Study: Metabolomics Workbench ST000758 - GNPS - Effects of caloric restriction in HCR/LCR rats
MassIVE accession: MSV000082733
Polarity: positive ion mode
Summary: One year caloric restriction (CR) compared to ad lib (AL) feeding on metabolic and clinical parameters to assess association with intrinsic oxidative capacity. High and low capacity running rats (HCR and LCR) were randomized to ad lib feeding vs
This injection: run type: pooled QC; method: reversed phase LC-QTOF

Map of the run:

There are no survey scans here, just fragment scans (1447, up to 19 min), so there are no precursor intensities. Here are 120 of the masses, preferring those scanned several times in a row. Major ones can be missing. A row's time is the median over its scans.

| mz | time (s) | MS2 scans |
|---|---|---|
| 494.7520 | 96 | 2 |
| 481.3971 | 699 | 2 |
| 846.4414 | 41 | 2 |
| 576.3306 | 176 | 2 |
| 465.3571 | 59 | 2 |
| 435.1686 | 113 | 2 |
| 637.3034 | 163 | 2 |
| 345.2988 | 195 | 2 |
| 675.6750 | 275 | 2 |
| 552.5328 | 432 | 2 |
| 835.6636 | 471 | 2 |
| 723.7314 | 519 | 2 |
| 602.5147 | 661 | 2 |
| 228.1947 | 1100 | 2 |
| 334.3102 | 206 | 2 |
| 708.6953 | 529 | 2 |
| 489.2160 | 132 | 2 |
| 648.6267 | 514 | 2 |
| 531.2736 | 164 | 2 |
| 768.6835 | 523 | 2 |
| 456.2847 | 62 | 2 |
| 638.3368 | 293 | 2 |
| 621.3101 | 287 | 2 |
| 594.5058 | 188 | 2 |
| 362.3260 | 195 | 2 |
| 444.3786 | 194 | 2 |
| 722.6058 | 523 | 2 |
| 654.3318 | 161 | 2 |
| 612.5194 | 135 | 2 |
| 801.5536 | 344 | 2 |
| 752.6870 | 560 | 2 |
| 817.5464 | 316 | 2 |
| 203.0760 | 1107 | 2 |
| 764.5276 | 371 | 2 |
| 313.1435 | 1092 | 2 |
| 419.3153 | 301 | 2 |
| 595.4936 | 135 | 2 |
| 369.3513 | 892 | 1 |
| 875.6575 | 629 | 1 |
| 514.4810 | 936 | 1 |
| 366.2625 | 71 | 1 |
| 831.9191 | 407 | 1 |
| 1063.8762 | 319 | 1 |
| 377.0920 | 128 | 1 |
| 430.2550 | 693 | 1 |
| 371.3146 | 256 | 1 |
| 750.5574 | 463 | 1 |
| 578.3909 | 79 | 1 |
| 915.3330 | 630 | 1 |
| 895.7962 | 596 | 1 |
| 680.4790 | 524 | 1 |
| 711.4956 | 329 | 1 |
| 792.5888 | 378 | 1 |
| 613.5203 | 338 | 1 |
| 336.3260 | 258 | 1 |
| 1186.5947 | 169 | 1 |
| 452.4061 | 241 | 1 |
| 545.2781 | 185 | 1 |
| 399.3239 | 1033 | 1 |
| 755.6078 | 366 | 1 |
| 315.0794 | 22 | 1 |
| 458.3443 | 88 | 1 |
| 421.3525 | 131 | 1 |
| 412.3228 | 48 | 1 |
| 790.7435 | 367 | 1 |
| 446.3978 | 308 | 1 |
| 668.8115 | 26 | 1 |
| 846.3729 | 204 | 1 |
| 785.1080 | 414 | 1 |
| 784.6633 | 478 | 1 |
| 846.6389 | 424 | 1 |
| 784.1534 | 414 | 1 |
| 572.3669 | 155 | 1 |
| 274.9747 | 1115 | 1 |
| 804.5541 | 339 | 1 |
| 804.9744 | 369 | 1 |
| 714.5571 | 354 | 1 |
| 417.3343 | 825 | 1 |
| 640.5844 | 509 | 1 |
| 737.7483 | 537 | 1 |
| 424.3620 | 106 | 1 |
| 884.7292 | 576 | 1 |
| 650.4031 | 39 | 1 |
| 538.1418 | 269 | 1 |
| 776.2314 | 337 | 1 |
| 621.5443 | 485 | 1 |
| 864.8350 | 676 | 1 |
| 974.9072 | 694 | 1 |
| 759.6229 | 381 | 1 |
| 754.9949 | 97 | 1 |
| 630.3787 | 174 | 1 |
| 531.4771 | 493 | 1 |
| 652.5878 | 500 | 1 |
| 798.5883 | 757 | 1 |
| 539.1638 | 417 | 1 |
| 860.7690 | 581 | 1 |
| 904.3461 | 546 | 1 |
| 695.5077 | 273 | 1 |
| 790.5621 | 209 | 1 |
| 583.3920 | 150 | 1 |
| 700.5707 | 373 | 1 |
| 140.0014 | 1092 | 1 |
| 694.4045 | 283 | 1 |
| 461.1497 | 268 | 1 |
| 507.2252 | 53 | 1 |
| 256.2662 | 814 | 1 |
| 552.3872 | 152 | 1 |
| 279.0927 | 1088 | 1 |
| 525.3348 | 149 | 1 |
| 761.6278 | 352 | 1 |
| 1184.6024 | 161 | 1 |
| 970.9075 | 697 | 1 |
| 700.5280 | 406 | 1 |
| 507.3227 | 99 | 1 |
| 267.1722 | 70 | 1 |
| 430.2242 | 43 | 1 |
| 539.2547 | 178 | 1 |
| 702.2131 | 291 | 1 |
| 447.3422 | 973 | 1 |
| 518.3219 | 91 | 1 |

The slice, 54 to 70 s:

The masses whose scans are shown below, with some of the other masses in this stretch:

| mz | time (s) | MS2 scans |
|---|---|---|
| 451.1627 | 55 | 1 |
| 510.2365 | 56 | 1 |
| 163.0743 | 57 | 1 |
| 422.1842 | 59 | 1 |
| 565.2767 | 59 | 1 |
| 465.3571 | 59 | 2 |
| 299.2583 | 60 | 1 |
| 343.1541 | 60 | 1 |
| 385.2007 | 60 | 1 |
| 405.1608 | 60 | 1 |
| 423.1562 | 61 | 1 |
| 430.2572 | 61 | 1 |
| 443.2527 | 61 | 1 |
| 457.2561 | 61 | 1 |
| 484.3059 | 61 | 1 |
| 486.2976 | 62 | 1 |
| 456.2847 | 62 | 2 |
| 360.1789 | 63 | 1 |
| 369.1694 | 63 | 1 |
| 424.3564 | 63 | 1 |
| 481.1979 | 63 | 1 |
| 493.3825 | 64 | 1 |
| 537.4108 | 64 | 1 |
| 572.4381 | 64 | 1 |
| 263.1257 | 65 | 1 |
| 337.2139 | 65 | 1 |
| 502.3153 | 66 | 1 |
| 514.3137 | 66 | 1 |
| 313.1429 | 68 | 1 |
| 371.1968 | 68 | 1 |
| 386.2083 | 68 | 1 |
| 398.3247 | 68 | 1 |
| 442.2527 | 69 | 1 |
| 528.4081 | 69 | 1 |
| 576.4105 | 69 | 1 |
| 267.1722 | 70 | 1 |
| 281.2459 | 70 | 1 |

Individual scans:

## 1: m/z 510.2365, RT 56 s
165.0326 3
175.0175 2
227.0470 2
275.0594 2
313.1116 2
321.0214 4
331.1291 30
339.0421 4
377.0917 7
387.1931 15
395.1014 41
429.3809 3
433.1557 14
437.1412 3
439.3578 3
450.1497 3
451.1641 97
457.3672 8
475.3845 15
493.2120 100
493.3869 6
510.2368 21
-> Likely formula C22H38O8P2 ([M+NH4]+, ion C22H42NO8P2+).
Peak formulas, by exact mass: 510.2368 C22H42NO8P2+ (precursor); 493.2120 C22H39O8P2+ (loss of NH3); 451.1641 C19H33O8P2+ (loss of C3H9N); 433.1557 C19H31O7P2+; 395.1014 C15H25O8P2+

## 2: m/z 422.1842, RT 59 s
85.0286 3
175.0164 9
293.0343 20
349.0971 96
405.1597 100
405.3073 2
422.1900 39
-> Ranked ion formulas (unconfirmed): C25H25N3NaO2+, score 0.09. Mass differences fit NH3 to 405.1597.

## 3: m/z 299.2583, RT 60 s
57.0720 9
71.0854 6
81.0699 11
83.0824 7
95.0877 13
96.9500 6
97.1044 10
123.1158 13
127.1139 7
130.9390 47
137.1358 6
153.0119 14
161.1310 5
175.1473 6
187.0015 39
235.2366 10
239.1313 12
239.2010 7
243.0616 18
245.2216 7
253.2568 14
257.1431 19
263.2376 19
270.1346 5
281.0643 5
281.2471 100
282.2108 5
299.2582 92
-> The ion is C18H35O3+. A better scan would help confirm this.

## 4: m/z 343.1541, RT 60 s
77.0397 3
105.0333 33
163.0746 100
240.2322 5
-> Tentatively Di(propylene glycol) dibenzoate, CC(COCC(C)OC(=O)c1ccccc1)OC(=O)c1ccccc1 (C20H22O5, [M+H]+). Likely class: Benzene and substituted derivatives.
Peak formulas, by exact mass: 163.0746 C10H11O2+; 105.0333 C7H5O+
Candidates for C20H22O5 [M+H]+, with the chance of each: 0.69 Di(propylene glycol) dibenzoate, CC(COCC(C)OC(=O)c1ccccc1)OC(=O)c1ccccc1; 0.09 2-(2-benzoyloxypropoxy)propyl benzoate, CC(COC(=O)c1ccccc1)OCC(C)OC(=O)c1ccccc1; 0.08 3-(3-benzoyloxypropoxy)propyl benzoate, O=C(OCCCOCCCOC(=O)c1ccccc1)c1ccccc1; 0.08 2-(1-benzoyloxypropan-2-yloxy)propyl benzoate, CC(COC(=O)c1ccccc1)OC(C)COC(=O)c1ccccc1; 0.06 not listed

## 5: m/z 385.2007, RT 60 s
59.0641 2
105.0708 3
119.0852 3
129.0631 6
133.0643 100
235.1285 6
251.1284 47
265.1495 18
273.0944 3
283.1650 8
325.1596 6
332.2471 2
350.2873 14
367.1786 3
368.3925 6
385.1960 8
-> Likely formula C23H28O5 ([M+H]+, ion C23H29O5+). A better scan would help confirm this.
Peak formulas, by exact mass: 251.1284 C14H19O4+; 133.0643 C9H9O+

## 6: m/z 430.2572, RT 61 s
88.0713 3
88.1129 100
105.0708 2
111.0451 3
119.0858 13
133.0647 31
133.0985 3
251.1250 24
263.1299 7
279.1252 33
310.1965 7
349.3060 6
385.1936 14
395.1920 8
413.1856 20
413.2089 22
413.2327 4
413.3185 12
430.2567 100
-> By mass alone: 119.0858 C9H11+, 88.1129 C5H14N+.

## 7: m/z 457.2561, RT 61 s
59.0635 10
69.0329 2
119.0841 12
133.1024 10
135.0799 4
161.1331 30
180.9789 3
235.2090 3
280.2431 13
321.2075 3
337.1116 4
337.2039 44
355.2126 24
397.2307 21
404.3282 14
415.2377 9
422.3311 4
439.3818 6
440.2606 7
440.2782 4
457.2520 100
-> By mass alone: 161.1331 C12H17+, 133.1024 C10H13+.

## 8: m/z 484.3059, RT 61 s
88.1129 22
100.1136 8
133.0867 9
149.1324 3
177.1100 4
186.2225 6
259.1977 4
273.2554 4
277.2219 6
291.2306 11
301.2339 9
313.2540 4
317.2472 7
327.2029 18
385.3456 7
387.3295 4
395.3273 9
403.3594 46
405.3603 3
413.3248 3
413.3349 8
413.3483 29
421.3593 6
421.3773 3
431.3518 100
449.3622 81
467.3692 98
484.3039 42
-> By mass alone: 133.0867 C6H13O3+, 88.1129 C5H14N+.

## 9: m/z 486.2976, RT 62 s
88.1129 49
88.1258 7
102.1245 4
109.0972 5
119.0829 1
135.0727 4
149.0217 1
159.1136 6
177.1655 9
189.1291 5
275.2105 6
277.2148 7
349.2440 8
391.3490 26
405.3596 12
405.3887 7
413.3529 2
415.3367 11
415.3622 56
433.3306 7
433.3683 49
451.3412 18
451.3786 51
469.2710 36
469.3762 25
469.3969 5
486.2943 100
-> Mass differences fit NH3 to 469.2710. By mass alone: 88.1129 C5H14N+.

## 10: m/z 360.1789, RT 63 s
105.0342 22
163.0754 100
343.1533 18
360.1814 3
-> Comes out with scan 4, and the two masses fit one molecule, C20H22O5, as [M+H]+ there and [M+NH4]+ here. Tentatively Di(propylene glycol) dibenzoate, CC(COCC(C)OC(=O)c1ccccc1)OC(=O)c1ccccc1 or a related isomer (C20H22O5, [M+NH4]+).
Peak formulas, by exact mass: 360.1814 C20H26NO5+ (precursor); 343.1533 C20H23O5+ (loss of NH3); 163.0754 C10H11O2+; 105.0342 C7H5O+
Candidates for C20H22O5 [M+NH4]+, with the chance of each: 0.40 Di(propylene glycol) dibenzoate, CC(COCC(C)OC(=O)c1ccccc1)OC(=O)c1ccccc1; 0.08 3-(3-benzoyloxypropoxy)propyl benzoate, O=C(OCCCOCCCOC(=O)c1ccccc1)c1ccccc1; 0.04 2-(2-benzoyloxypropoxy)propyl benzoate, CC(COC(=O)c1ccccc1)OCC(C)OC(=O)c1ccccc1; 0.03 2-(1-benzoyloxypropan-2-yloxy)propyl benzoate, CC(COC(=O)c1ccccc1)OC(C)COC(=O)c1ccccc1; 0.45 not listed

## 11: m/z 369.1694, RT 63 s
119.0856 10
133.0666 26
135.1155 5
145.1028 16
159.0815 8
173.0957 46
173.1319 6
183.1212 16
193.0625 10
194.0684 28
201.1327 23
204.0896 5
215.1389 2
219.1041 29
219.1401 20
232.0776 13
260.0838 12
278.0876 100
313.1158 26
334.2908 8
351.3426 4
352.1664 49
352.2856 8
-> Ion formula probably C22H25O5+. A better scan would help confirm this.

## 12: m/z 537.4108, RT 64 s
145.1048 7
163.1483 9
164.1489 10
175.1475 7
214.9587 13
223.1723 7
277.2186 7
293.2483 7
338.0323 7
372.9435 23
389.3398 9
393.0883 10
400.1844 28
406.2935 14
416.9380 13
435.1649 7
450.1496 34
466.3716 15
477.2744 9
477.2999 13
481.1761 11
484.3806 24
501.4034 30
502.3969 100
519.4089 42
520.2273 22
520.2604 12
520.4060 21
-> By mass alone: 163.1483 C12H19+.

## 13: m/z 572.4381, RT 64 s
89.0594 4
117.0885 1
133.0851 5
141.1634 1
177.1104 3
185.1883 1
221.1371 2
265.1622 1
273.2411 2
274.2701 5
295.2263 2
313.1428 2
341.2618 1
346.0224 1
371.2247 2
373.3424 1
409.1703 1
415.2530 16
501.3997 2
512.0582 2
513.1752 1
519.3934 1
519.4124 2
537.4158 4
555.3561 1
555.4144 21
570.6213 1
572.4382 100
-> Likely formula C28H58O10 ([M+NH4]+, ion C28H62NO10+). Likely class: Organooxygen compounds. A better scan would help confirm this.
Peak formulas, by exact mass: 572.4382 C28H62NO10+ (precursor); 555.4144 C28H59O10+ (loss of NH3); 415.2530 C18H39O10+; 295.2263 C18H31O3+; 89.0594 C4H9O2+
Candidates for C28H58O10 [M+NH4]+, with the chance of each: 0.45 CCCCCCCCCCOCCOCCOCCOCCOCCOCCOCCOCCOCCO; 0.06 CC(C)CCCCCCCOCCOCCOCCOCCOCCOCCOCCOCCOCCO; 0.49 not listed

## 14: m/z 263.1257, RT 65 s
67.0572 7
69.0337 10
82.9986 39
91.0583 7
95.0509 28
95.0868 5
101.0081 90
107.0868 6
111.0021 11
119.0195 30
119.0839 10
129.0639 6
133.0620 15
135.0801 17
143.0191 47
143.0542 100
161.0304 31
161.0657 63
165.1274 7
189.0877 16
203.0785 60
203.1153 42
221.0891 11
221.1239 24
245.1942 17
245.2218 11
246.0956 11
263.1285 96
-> By mass alone: 107.0868 C8H11+, 95.0868 C7H11+.

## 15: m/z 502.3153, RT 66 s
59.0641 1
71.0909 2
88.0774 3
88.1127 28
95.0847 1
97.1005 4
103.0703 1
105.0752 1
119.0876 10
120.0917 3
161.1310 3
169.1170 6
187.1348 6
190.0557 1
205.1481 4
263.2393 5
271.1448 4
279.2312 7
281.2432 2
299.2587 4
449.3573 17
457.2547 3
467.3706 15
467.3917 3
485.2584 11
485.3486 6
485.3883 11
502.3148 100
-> By mass alone: 97.1005 C7H13+, 88.1127 C5H14N+.

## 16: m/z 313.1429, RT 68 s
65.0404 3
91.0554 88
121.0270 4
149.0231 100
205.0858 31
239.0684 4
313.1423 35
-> Likely Benzyl butyl phthalate, CCCCOC(=O)c1ccccc1C(=O)OCc1ccccc1 or a close isomer (C19H20O4, [M+H]+). Likely class: Benzene and substituted derivatives.
Peak formulas, by exact mass: 313.1423 C19H21O4+ (precursor); 205.0858 C12H13O3+; 149.0231 C8H5O3+; 91.0554 C7H7+
Candidates for C19H20O4 [M+H]+, with the chance of each: 0.45 Benzyl butyl phthalate, CCCCOC(=O)c1ccccc1C(=O)OCc1ccccc1; 0.55 not listed

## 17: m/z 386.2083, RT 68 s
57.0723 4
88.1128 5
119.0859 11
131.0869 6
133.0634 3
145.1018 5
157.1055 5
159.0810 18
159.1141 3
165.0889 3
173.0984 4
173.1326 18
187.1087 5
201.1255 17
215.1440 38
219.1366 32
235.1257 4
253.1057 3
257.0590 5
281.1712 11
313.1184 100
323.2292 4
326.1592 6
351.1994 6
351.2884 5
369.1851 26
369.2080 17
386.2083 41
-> Ranked ion formulas (unconfirmed): C24H29NNaO2+, score 0.08. By mass alone: 173.1326 C13H17+, 145.1018 C11H13+, 119.0859 C9H11+.

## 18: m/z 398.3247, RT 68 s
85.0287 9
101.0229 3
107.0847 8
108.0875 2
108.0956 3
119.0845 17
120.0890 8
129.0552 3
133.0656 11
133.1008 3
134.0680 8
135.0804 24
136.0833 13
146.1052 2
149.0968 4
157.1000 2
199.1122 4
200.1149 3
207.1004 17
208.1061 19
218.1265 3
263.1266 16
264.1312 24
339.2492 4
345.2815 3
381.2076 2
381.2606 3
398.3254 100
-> Ion formula probably C23H44NO4+.

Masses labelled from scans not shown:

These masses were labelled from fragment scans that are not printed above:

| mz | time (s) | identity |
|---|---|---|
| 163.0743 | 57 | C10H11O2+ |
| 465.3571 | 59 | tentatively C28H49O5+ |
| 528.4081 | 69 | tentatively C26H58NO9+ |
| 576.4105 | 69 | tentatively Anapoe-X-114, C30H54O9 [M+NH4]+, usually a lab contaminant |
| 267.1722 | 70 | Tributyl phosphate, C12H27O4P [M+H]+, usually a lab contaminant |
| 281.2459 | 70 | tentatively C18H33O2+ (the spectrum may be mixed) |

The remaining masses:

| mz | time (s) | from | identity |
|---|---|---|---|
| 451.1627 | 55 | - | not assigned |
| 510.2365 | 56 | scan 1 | probably C22H38O8P2 [M+NH4]+ |
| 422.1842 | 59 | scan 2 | not assigned |
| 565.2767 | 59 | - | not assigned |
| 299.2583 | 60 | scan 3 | probably C18H35O3+ |
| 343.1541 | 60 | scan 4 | tentatively Di(propylene glycol) dibenzoate, C20H22O5 [M+H]+, usually a lab contaminant |
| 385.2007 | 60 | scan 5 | probably C23H28O5 [M+H]+ |
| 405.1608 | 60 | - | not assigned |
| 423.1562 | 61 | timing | probably [M+K]+ of the molecule that gives 385.2007 (C23H28O5) |
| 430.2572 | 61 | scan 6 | not assigned |
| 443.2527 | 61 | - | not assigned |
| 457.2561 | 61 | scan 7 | not assigned |
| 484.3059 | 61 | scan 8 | not assigned |
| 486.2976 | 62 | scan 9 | not assigned |
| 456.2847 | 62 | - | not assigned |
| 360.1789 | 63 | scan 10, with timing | probably [M+NH4]+ of the molecule that gives 343.1541 (tentatively Di(propylene glycol) dibenzoate), usually a lab contaminant |
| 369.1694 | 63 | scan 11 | tentatively C22H25O5+ |
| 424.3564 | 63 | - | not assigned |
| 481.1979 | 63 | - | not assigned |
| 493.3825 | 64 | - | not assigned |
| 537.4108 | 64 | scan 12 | not assigned |
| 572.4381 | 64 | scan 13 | probably C28H58O10 [M+NH4]+ |
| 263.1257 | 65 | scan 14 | not assigned |
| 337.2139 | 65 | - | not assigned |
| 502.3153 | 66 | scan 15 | not assigned |
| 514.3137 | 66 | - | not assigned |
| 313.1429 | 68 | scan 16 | likely Benzyl butyl phthalate or an isomer, C19H20O4 [M+H]+, usually a lab contaminant |
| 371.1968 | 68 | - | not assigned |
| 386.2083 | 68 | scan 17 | not assigned |
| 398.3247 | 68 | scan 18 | tentatively C23H44NO4+ |
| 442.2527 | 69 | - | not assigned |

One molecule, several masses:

- At 60 s, 2 masses probably come from one molecule, tentatively Di(propylene glycol) dibenzoate (C20H22O5), usually a lab contaminant: 343.1541 [M+H]+ and 360.1789 [M+NH4]+.
- At 60 s, 2 masses probably come from one molecule, C23H28O5: 385.2007 [M+H]+ and 423.1562 [M+K]+.